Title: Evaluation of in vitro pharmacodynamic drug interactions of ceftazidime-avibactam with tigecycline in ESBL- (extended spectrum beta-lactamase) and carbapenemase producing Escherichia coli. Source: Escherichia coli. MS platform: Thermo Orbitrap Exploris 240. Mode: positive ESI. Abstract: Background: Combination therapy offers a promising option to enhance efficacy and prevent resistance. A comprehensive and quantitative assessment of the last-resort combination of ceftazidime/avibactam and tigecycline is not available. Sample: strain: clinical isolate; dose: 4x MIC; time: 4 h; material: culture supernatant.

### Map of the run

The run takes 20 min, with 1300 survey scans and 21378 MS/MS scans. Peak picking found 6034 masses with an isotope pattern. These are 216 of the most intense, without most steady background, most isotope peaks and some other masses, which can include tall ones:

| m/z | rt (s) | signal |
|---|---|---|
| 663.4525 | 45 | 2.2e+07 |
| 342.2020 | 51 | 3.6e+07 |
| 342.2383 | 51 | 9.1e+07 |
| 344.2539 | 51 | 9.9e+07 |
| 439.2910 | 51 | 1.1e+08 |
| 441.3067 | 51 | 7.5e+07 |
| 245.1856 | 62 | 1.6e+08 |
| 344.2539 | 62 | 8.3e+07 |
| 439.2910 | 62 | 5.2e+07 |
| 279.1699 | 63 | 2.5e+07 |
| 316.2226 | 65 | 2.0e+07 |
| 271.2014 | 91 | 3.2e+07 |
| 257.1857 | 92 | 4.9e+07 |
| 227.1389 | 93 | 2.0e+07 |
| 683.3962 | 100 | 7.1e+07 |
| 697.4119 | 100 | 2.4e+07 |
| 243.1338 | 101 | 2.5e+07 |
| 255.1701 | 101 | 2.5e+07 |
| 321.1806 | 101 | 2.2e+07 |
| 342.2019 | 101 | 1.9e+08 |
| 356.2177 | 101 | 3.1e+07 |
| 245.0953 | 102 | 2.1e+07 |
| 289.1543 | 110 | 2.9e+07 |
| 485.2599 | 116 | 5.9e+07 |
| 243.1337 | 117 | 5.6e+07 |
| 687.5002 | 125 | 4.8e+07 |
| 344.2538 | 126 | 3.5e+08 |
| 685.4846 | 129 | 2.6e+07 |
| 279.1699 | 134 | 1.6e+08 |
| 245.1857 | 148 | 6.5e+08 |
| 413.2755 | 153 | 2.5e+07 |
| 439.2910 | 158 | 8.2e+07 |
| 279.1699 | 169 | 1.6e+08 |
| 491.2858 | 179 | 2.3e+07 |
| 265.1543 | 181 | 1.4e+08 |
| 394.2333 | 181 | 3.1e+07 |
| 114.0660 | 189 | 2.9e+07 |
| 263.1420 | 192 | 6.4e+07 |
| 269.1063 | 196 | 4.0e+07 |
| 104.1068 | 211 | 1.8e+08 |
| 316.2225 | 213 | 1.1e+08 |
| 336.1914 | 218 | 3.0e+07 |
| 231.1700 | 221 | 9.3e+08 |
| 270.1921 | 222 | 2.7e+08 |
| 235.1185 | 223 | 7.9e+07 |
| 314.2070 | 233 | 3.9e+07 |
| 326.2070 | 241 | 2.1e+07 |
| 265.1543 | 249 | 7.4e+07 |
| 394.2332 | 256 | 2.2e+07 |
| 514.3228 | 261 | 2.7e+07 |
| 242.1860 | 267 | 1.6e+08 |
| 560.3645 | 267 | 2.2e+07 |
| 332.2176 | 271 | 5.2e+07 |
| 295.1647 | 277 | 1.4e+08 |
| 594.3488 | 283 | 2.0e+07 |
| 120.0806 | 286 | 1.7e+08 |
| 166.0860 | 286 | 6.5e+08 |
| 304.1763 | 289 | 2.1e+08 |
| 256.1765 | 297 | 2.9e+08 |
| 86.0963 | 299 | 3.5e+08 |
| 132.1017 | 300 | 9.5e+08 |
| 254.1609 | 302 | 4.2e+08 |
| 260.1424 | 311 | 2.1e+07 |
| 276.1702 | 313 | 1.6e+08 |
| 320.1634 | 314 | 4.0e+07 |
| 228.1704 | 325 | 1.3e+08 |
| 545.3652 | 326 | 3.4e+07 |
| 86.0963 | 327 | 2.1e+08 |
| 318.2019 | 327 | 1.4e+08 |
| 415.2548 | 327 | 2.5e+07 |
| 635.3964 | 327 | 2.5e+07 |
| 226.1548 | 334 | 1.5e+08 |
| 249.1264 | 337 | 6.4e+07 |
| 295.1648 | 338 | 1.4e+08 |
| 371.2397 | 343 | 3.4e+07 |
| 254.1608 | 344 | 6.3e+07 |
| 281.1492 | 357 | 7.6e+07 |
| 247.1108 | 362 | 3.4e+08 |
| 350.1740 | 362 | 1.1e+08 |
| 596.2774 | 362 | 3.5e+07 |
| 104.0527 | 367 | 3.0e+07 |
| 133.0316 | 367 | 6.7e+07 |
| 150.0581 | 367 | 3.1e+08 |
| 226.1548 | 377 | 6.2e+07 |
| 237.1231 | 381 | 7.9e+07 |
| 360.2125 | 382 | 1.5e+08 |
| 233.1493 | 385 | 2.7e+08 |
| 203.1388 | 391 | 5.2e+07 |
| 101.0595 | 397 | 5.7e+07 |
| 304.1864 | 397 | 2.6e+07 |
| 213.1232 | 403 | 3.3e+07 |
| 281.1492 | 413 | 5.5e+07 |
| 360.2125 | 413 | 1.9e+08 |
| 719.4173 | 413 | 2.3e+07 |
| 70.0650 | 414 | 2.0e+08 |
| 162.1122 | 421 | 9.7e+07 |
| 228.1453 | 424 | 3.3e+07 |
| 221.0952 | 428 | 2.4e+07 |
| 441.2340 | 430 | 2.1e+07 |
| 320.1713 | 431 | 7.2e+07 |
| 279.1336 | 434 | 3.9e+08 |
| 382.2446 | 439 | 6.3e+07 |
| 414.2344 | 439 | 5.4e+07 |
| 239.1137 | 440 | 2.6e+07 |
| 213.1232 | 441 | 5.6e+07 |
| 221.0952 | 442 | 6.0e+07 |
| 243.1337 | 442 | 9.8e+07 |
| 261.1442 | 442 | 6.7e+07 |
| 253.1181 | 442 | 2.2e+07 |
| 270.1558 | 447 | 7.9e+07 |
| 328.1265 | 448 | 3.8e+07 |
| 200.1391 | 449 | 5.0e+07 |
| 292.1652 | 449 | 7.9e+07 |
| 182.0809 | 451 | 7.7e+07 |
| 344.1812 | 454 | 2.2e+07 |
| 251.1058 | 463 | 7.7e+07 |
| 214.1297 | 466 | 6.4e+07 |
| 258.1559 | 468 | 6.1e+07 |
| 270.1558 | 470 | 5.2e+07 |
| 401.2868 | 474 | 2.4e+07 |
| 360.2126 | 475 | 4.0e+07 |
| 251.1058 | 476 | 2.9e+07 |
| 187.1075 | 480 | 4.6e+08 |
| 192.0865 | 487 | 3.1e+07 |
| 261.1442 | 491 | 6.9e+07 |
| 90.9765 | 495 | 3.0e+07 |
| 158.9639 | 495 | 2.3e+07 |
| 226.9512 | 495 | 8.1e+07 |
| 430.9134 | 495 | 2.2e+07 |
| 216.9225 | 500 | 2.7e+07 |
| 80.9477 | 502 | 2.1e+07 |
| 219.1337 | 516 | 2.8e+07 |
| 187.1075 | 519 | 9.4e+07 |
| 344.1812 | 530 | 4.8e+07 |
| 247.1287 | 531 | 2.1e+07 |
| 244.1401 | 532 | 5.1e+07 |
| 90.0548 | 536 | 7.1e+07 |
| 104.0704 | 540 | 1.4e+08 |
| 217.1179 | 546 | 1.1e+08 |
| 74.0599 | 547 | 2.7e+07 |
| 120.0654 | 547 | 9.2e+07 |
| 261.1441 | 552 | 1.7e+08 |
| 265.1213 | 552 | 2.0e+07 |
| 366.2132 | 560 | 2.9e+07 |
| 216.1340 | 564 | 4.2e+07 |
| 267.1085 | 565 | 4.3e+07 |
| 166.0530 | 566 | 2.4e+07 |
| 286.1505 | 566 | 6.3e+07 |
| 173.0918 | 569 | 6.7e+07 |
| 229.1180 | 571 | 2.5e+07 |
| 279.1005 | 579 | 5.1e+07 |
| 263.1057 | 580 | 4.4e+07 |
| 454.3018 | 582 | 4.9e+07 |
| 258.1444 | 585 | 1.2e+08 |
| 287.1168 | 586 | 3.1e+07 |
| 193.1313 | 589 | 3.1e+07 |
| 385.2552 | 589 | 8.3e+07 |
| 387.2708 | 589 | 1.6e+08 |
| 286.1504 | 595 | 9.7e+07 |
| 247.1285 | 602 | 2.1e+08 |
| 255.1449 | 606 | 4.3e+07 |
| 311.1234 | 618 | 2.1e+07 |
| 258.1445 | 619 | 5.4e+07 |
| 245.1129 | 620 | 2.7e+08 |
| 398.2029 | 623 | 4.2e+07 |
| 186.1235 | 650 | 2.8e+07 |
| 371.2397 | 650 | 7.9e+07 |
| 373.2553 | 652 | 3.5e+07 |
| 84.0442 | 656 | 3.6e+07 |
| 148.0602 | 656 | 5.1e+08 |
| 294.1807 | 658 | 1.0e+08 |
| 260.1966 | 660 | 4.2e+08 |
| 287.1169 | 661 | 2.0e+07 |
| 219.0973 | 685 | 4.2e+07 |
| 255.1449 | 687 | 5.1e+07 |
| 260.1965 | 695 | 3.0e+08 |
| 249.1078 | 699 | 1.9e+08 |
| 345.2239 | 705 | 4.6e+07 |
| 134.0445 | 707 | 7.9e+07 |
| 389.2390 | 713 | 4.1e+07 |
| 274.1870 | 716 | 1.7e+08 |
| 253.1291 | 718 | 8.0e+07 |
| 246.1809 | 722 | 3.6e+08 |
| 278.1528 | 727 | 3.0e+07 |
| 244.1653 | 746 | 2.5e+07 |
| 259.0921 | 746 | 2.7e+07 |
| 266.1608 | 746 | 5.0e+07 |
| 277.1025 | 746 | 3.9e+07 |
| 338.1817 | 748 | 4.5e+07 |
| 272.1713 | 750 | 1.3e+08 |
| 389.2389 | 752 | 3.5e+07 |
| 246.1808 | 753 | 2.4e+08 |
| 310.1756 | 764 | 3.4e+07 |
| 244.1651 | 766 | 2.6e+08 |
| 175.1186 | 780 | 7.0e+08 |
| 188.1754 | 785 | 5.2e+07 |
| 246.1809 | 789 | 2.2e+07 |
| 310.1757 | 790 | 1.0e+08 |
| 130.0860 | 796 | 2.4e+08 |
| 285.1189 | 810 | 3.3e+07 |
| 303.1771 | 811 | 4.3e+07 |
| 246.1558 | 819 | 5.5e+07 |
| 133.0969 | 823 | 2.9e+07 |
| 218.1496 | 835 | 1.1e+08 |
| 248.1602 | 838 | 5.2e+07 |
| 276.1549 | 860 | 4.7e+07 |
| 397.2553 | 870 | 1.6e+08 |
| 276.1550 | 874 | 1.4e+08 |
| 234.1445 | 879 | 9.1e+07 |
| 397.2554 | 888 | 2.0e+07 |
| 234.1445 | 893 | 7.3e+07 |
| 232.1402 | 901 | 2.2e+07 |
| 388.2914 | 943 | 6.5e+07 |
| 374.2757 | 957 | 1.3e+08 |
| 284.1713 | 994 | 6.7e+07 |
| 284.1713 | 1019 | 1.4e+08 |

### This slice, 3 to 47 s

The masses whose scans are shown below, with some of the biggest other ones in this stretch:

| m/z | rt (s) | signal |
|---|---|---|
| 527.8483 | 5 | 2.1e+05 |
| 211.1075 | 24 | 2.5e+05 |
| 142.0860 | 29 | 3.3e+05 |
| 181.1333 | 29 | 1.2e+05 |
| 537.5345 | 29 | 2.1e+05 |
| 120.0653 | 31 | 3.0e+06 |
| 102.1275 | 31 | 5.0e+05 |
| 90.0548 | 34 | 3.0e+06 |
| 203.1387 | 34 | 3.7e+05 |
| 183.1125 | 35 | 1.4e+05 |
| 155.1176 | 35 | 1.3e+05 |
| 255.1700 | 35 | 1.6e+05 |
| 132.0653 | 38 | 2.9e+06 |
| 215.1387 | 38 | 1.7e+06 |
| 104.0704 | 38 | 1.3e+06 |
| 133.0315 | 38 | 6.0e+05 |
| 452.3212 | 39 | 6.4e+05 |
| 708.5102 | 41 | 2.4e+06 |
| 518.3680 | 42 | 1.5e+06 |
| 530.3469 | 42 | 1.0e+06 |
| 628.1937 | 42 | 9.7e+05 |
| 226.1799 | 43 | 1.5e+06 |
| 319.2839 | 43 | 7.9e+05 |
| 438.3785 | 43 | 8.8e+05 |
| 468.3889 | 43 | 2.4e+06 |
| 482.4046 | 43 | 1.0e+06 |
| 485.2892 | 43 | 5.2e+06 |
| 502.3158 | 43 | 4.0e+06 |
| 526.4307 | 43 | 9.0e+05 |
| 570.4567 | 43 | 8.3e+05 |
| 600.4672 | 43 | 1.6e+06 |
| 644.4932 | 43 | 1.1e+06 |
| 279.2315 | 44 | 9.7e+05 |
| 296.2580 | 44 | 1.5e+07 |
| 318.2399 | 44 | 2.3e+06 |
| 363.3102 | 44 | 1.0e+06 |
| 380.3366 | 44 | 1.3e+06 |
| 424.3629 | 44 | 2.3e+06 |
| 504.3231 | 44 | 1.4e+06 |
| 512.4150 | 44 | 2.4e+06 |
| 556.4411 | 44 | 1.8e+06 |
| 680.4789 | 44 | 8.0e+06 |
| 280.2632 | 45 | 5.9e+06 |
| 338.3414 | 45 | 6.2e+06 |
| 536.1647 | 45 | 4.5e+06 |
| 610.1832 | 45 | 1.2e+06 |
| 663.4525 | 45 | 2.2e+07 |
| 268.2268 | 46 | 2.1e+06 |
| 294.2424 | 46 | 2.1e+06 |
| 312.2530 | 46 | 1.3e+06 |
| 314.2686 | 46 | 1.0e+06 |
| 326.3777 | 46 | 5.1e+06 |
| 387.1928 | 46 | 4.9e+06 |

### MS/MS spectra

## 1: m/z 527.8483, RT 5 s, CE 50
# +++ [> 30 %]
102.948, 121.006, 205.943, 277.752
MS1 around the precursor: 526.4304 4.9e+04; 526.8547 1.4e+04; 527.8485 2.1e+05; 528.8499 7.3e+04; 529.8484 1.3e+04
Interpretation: Likely inorganic or metal-containing ion. Estimated probability 0.65.

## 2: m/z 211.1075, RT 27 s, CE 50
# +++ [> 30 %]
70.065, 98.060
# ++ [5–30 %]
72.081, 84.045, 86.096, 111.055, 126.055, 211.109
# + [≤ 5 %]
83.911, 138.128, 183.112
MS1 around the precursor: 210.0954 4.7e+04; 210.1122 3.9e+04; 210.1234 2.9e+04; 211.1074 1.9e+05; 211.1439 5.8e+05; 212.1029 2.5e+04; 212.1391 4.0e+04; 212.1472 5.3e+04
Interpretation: Ion formula C10H15N2O3+; adduct and structure open. Estimated probability 0.99.
Structure candidates for C10H14N2O3 [M+H]+, most likely first:
- Cyclic-Pro-hyp, O=C1C2CC(O)CN2C(=O)C2CCCN12 10%
- none of these 90%
Annotated peaks:
- 211.109 = C10H15N2O3+ precursor
- 183.112 = C9H15N2O2+
- 126.055 = C6H8NO2+
- 111.055 = C5H7N2O+
- 98.060 = C5H8NO+
- 86.096 = C5H12N+
- 84.045 = C4H6NO+
- 72.081 = C4H10N+
- 70.065 = C4H8N+

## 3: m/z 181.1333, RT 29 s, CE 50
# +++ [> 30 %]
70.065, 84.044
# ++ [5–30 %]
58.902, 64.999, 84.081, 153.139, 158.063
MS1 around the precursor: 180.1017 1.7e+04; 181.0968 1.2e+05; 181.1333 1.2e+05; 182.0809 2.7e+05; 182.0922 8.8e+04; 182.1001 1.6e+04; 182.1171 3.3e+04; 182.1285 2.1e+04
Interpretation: Ion formula C10H17N2O+; adduct and structure open. Estimated probability 1.00.
Annotated peaks:
- 153.139 = C9H17N2+
- 84.081 = C5H10N+
- 84.044 = C4H6NO+
- 70.065 = C4H8N+

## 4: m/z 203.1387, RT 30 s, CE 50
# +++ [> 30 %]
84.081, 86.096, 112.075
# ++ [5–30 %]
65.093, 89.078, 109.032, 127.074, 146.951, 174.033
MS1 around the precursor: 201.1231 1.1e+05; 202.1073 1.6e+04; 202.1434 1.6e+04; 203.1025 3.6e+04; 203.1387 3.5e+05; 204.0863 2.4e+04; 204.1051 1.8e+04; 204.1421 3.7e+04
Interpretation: Ion formula C9H19N2O3+; adduct and structure open. Estimated probability 0.96.
Structure candidates for C9H18N2O3 [M+H]+, most likely first:
- Leu-ala, CC(C)CC(N)C(=O)NC(C)C(=O)O 11%
- none of these 89%
Annotated peaks:
- 112.075 = C6H10NO+
- 86.096 = C5H12N+
- 84.081 = C5H10N+

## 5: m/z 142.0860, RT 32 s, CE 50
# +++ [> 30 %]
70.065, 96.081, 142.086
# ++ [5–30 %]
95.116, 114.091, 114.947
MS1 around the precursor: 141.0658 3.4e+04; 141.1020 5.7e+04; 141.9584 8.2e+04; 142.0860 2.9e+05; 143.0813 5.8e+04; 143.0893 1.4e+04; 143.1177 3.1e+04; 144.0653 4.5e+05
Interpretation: Ion formula C7H12NO2+; adduct and structure open. Estimated probability 1.00.
Annotated peaks:
- 142.086 = C7H12NO2+ precursor
- 114.091 = C6H12NO+
- 96.081 = C6H10N+
- 70.065 = C4H8N+

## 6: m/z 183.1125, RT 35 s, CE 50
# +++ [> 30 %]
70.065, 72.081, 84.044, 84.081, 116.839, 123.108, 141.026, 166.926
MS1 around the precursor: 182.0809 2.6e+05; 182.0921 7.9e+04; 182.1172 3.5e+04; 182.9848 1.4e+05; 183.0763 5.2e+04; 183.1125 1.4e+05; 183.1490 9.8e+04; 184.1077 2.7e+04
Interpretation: Ion formula C9H15N2O2+; adduct and structure open. Estimated probability 0.94.
Annotated peaks:
- 84.081 = C5H10N+
- 84.044 = C4H6NO+
- 72.081 = C4H10N+
- 70.065 = C4H8N+

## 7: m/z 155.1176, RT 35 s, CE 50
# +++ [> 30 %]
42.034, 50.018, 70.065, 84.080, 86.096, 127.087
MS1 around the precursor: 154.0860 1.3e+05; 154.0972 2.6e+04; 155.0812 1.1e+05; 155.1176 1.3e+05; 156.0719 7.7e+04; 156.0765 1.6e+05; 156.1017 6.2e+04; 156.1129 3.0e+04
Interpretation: Ion formula C8H15N2O+; adduct and structure open. Estimated probability 1.00.
Annotated peaks:
- 127.087 = C6H11N2O+
- 86.096 = C5H12N+
- 84.080 = C5H10N+
- 70.065 = C4H8N+
- 42.034 = C2H4N+

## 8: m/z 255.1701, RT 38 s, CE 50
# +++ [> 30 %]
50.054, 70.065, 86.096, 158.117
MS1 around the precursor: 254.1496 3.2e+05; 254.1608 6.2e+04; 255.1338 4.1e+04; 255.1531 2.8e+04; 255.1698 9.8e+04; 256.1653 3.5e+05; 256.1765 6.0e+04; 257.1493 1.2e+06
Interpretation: Tentative composition C13H23N2O3+. Estimated probability 0.52.
Structure candidates for C13H22N2O3 [M+H]+, most likely first:
- O=C(O)C1CCC(CNC(=O)C2CCCN2)CC1 15%
- none of these 85%
Annotated peaks:
- 158.117 = C8H16NO2+
- 86.096 = C5H12N+
- 70.065 = C4H8N+

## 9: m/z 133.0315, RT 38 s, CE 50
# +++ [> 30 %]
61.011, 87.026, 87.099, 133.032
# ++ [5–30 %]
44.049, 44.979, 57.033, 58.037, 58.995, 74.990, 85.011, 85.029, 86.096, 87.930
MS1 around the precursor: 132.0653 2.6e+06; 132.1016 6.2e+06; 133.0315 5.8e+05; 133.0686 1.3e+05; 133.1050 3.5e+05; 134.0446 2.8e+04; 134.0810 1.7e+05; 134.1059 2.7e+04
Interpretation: Likely formula C5H8O2S ([M+H]+, ion C5H9O2S+). Estimated probability 0.73.
Structure candidates for C5H8O2S [M+H]+, most likely first:
- 3-methylsulfanyloxolan-2-one, CSC1CCOC1=O 19%
- none of these 81%
Annotated peaks:
- 133.032 = C5H9O2S+ precursor
- 87.026 = C4H7S+
- 85.029 = C4H5O2+
- 85.011 = C4H5S+
- 74.990 = C2H3OS+
- 61.011 = C2H5S+
- 58.995 = C2H3S+
- 57.033 = C3H5O+
- 44.979 = CHS+

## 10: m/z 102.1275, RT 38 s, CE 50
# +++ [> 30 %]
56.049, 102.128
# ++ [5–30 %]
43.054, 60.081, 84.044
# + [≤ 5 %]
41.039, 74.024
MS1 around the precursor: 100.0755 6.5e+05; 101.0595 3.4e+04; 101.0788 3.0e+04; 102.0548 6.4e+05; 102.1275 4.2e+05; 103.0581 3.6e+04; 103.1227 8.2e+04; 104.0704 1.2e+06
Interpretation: Likely formula C6H15N ([M+H]+, ion C6H16N+). The spectrum may be mixed.

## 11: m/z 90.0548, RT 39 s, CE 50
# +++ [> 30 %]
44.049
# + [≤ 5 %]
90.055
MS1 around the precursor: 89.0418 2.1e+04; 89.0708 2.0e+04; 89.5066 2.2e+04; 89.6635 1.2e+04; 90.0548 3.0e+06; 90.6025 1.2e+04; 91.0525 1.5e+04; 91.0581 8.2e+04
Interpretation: Tentatively Alanine, CC(N)C(=O)O (C3H7NO2, [M+H]+). Estimated probability 0.51.
Structure candidates for C3H7NO2 [M+H]+, most likely first:
- Alanine, CC(N)C(=O)O 51%
- Sarcosine, CNCC(=O)O 13%
- none of these 36%
Annotated peaks:
- 90.055 = C3H8NO2+ precursor
- 44.049 = C2H6N+

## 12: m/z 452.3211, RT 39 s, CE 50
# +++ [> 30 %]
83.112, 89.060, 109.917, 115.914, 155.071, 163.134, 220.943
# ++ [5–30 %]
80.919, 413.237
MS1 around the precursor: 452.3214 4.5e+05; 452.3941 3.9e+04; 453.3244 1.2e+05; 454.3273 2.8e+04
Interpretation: Tentatively Bis[2-(2-butoxyethoxy)ethyl] hexandioate, CCCCOCCOCCOC(=O)CCCCC(=O)OCCOCCOCCCC (C22H42O8, [M+NH4]+). A better scan would help confirm this. Estimated probability 0.65.
Structure candidates for C22H42O8 [M+NH4]+, most likely first:
- Bis[2-(2-butoxyethoxy)ethyl] hexandioate, CCCCOCCOCCOC(=O)CCCCC(=O)OCCOCCOCCCC 65%
- CCCCCCCCCCCC(=O)OCC(O)C1OCC(OCCO)C1OCCO 4%
- none of these 31%
Annotated peaks:
- 163.134 = C8H19O3+
- 155.071 = C8H11O3+
- 89.060 = C4H9O2+

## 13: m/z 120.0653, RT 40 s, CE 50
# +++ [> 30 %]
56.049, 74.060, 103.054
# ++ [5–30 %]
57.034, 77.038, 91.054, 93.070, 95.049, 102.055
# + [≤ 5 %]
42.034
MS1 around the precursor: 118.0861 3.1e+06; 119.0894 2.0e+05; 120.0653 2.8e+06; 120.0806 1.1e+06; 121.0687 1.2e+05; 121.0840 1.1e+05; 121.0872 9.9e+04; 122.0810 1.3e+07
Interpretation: Ion formula C4H10NO3+; adduct and structure open. Estimated probability 1.00. Class: Carboxylic acids and derivatives.
Annotated peaks:
- 102.055 = C4H8NO2+
- 74.060 = C3H8NO+
- 57.034 = C3H5O+
- 56.049 = C3H6N+
- 42.034 = C2H4N+

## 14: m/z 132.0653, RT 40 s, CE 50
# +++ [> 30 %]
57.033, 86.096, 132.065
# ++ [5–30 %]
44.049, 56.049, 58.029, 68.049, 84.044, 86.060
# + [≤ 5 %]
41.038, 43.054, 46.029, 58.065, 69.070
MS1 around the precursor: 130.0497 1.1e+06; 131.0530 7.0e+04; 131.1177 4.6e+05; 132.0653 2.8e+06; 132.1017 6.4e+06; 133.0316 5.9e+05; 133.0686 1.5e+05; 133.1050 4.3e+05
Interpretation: Ion formula C5H10NO3+; adduct and structure open. The spectrum may be mixed.

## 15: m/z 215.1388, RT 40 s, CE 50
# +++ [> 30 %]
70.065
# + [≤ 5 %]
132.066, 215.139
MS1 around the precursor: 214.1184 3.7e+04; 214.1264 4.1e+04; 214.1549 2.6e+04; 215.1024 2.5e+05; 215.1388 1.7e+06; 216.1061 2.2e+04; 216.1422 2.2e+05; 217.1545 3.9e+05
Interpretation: [M+H]+ of C10H18N2O3; probably H-Pro-Val-OH, CC(C)C(NC(=O)C1CCCN1)C(=O)O or a near isomer. Estimated probability 0.78.
Annotated peaks:
- 215.139 = C10H19N2O3+ precursor
- 132.066 = C5H10NO3+
- 70.065 = C4H8N+

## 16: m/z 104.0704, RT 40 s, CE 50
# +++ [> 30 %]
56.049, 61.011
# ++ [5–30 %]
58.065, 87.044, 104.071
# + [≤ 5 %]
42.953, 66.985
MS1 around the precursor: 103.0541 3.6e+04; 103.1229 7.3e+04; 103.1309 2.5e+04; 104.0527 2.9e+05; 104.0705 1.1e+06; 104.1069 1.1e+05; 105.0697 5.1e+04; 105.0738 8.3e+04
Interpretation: Likely formula C4H9NO2 ([M+H]+, ion C4H10NO2+). Estimated probability 0.86.
Structure candidates for C4H9NO2 [M+H]+, most likely first:
- (3-aminooxetan-3-yl)methanol, NC1(CO)COC1 11%
- none of these 89%
Annotated peaks:
- 104.071 = C4H10NO2+ precursor
- 87.044 = C4H7O2+
- 58.065 = C3H8N+
- 56.049 = C3H6N+

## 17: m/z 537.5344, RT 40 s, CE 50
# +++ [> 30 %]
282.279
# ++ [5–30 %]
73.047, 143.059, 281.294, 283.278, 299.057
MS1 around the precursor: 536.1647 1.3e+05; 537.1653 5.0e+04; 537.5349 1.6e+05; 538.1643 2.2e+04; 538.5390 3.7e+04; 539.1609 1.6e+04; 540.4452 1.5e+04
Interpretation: Tentative composition C34H69N2O2+. Estimated probability 0.81.
Structure candidates for C34H68N2O2 [M+H]+, most likely first:
- N-[2-(hexadecanoylamino)ethyl]hexadecanamide, CCCCCCCCCCCCCCCC(=O)NCCNC(=O)CCCCCCCCCCCCCCC 46%
- 2-hexyl-N-[2-(2-hexyldecanoylamino)ethyl]decanamide, CCCCCCCCC(CCCCCC)C(=O)NCCNC(=O)C(CCCCCC)CCCCCCCC 4%
- none of these 50%
Annotated peaks:
- 282.279 = C18H36NO+
- 281.294 = C18H37N2+

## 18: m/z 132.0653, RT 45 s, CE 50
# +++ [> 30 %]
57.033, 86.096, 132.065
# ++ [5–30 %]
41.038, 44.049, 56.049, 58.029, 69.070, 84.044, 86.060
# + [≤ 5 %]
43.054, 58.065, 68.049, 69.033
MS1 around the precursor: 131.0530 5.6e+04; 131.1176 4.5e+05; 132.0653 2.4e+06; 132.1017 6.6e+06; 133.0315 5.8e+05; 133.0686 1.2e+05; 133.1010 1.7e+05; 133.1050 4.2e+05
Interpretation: Ion formula C5H10NO3+; adduct and structure open. The spectrum may be mixed.

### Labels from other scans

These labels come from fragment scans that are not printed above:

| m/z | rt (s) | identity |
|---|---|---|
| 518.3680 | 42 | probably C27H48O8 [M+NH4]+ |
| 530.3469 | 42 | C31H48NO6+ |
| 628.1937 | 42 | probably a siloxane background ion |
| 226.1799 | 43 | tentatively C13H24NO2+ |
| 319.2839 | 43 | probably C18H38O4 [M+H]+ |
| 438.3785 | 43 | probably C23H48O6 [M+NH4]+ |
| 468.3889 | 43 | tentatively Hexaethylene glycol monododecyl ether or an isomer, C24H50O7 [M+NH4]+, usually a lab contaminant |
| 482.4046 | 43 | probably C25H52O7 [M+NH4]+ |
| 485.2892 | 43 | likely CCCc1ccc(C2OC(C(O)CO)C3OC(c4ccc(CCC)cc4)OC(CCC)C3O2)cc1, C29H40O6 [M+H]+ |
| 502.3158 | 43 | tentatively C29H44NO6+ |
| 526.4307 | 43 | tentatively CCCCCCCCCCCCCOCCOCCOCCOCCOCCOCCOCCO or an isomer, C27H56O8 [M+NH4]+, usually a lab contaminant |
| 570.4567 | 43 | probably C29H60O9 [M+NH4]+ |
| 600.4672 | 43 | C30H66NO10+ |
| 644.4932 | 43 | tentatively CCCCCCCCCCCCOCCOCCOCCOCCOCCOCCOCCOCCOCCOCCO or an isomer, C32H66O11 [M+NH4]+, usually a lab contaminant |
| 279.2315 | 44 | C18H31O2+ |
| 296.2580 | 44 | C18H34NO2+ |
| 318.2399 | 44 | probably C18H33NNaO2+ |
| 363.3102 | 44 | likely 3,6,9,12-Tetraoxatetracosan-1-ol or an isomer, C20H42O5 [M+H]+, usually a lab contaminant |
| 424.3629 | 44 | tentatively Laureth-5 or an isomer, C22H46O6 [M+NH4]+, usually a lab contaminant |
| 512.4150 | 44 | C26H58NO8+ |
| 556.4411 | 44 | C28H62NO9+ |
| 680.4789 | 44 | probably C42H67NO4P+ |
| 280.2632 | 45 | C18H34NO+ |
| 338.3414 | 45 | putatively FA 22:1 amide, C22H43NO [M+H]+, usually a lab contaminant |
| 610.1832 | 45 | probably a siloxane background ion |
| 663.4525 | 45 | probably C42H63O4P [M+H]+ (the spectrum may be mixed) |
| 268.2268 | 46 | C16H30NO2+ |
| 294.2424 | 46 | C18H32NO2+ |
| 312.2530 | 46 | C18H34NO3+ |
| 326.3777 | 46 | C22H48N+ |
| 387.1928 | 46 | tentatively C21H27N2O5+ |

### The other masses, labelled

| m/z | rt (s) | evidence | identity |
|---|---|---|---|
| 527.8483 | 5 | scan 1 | probably an inorganic or metal-containing ion |
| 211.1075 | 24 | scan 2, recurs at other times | C10H15N2O3+ (perhaps background, or a peak's tail) |
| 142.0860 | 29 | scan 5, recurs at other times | C7H12NO2+ (perhaps background, or a peak's tail) |
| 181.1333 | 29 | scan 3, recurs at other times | C10H17N2O+ (perhaps background, or a peak's tail) |
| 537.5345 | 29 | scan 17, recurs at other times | tentatively C34H69N2O2+ (perhaps background, or a peak's tail) |
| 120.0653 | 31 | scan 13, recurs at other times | C4H10NO3+ (perhaps background, or a peak's tail) |
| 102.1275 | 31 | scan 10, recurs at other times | probably C6H15N [M+H]+ (the spectrum may be mixed) (perhaps background, or a peak's tail) |
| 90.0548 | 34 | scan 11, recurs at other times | tentatively Alanine, C3H7NO2 [M+H]+ (perhaps background, or a peak's tail) |
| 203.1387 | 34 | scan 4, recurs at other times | C9H19N2O3+ (perhaps background, or a peak's tail) |
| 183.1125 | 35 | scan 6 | C9H15N2O2+ |
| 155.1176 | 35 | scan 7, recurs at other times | C8H15N2O+ (perhaps background, or a peak's tail) |
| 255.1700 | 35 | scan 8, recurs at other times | tentatively C13H23N2O3+ (perhaps background, or a peak's tail) |
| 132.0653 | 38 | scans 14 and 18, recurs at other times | probably C5H10NO3+ (the spectrum may be mixed) (perhaps background, or a peak's tail) |
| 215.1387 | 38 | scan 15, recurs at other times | likely H-Pro-Val-OH or an isomer, C10H18N2O3 [M+H]+ (perhaps background, or a peak's tail) |
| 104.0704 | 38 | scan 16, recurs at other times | probably C4H9NO2 [M+H]+ (perhaps background, or a peak's tail) |
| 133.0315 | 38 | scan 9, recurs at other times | probably C5H8O2S [M+H]+ (perhaps background, or a peak's tail) |
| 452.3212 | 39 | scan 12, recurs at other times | tentatively Bis[2-(2-butoxyethoxy)ethyl] hexandioate, C22H42O8 [M+NH4]+, usually a lab contaminant (perhaps background, or a peak's tail) |
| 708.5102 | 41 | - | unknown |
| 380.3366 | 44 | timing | probably [M+NH4]+ of the molecule that gives 363.3102 (likely 3,6,9,12-Tetraoxatetracosan-1-ol or an isomer), usually a lab contaminant |
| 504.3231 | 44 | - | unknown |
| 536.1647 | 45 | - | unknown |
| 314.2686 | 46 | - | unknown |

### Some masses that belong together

- At 44 s, 2 masses probably come from one molecule, likely 3,6,9,12-Tetraoxatetracosan-1-ol or an isomer (C20H42O5), usually a lab contaminant: 363.3102 [M+H]+ and 380.3366 [M+NH4]+.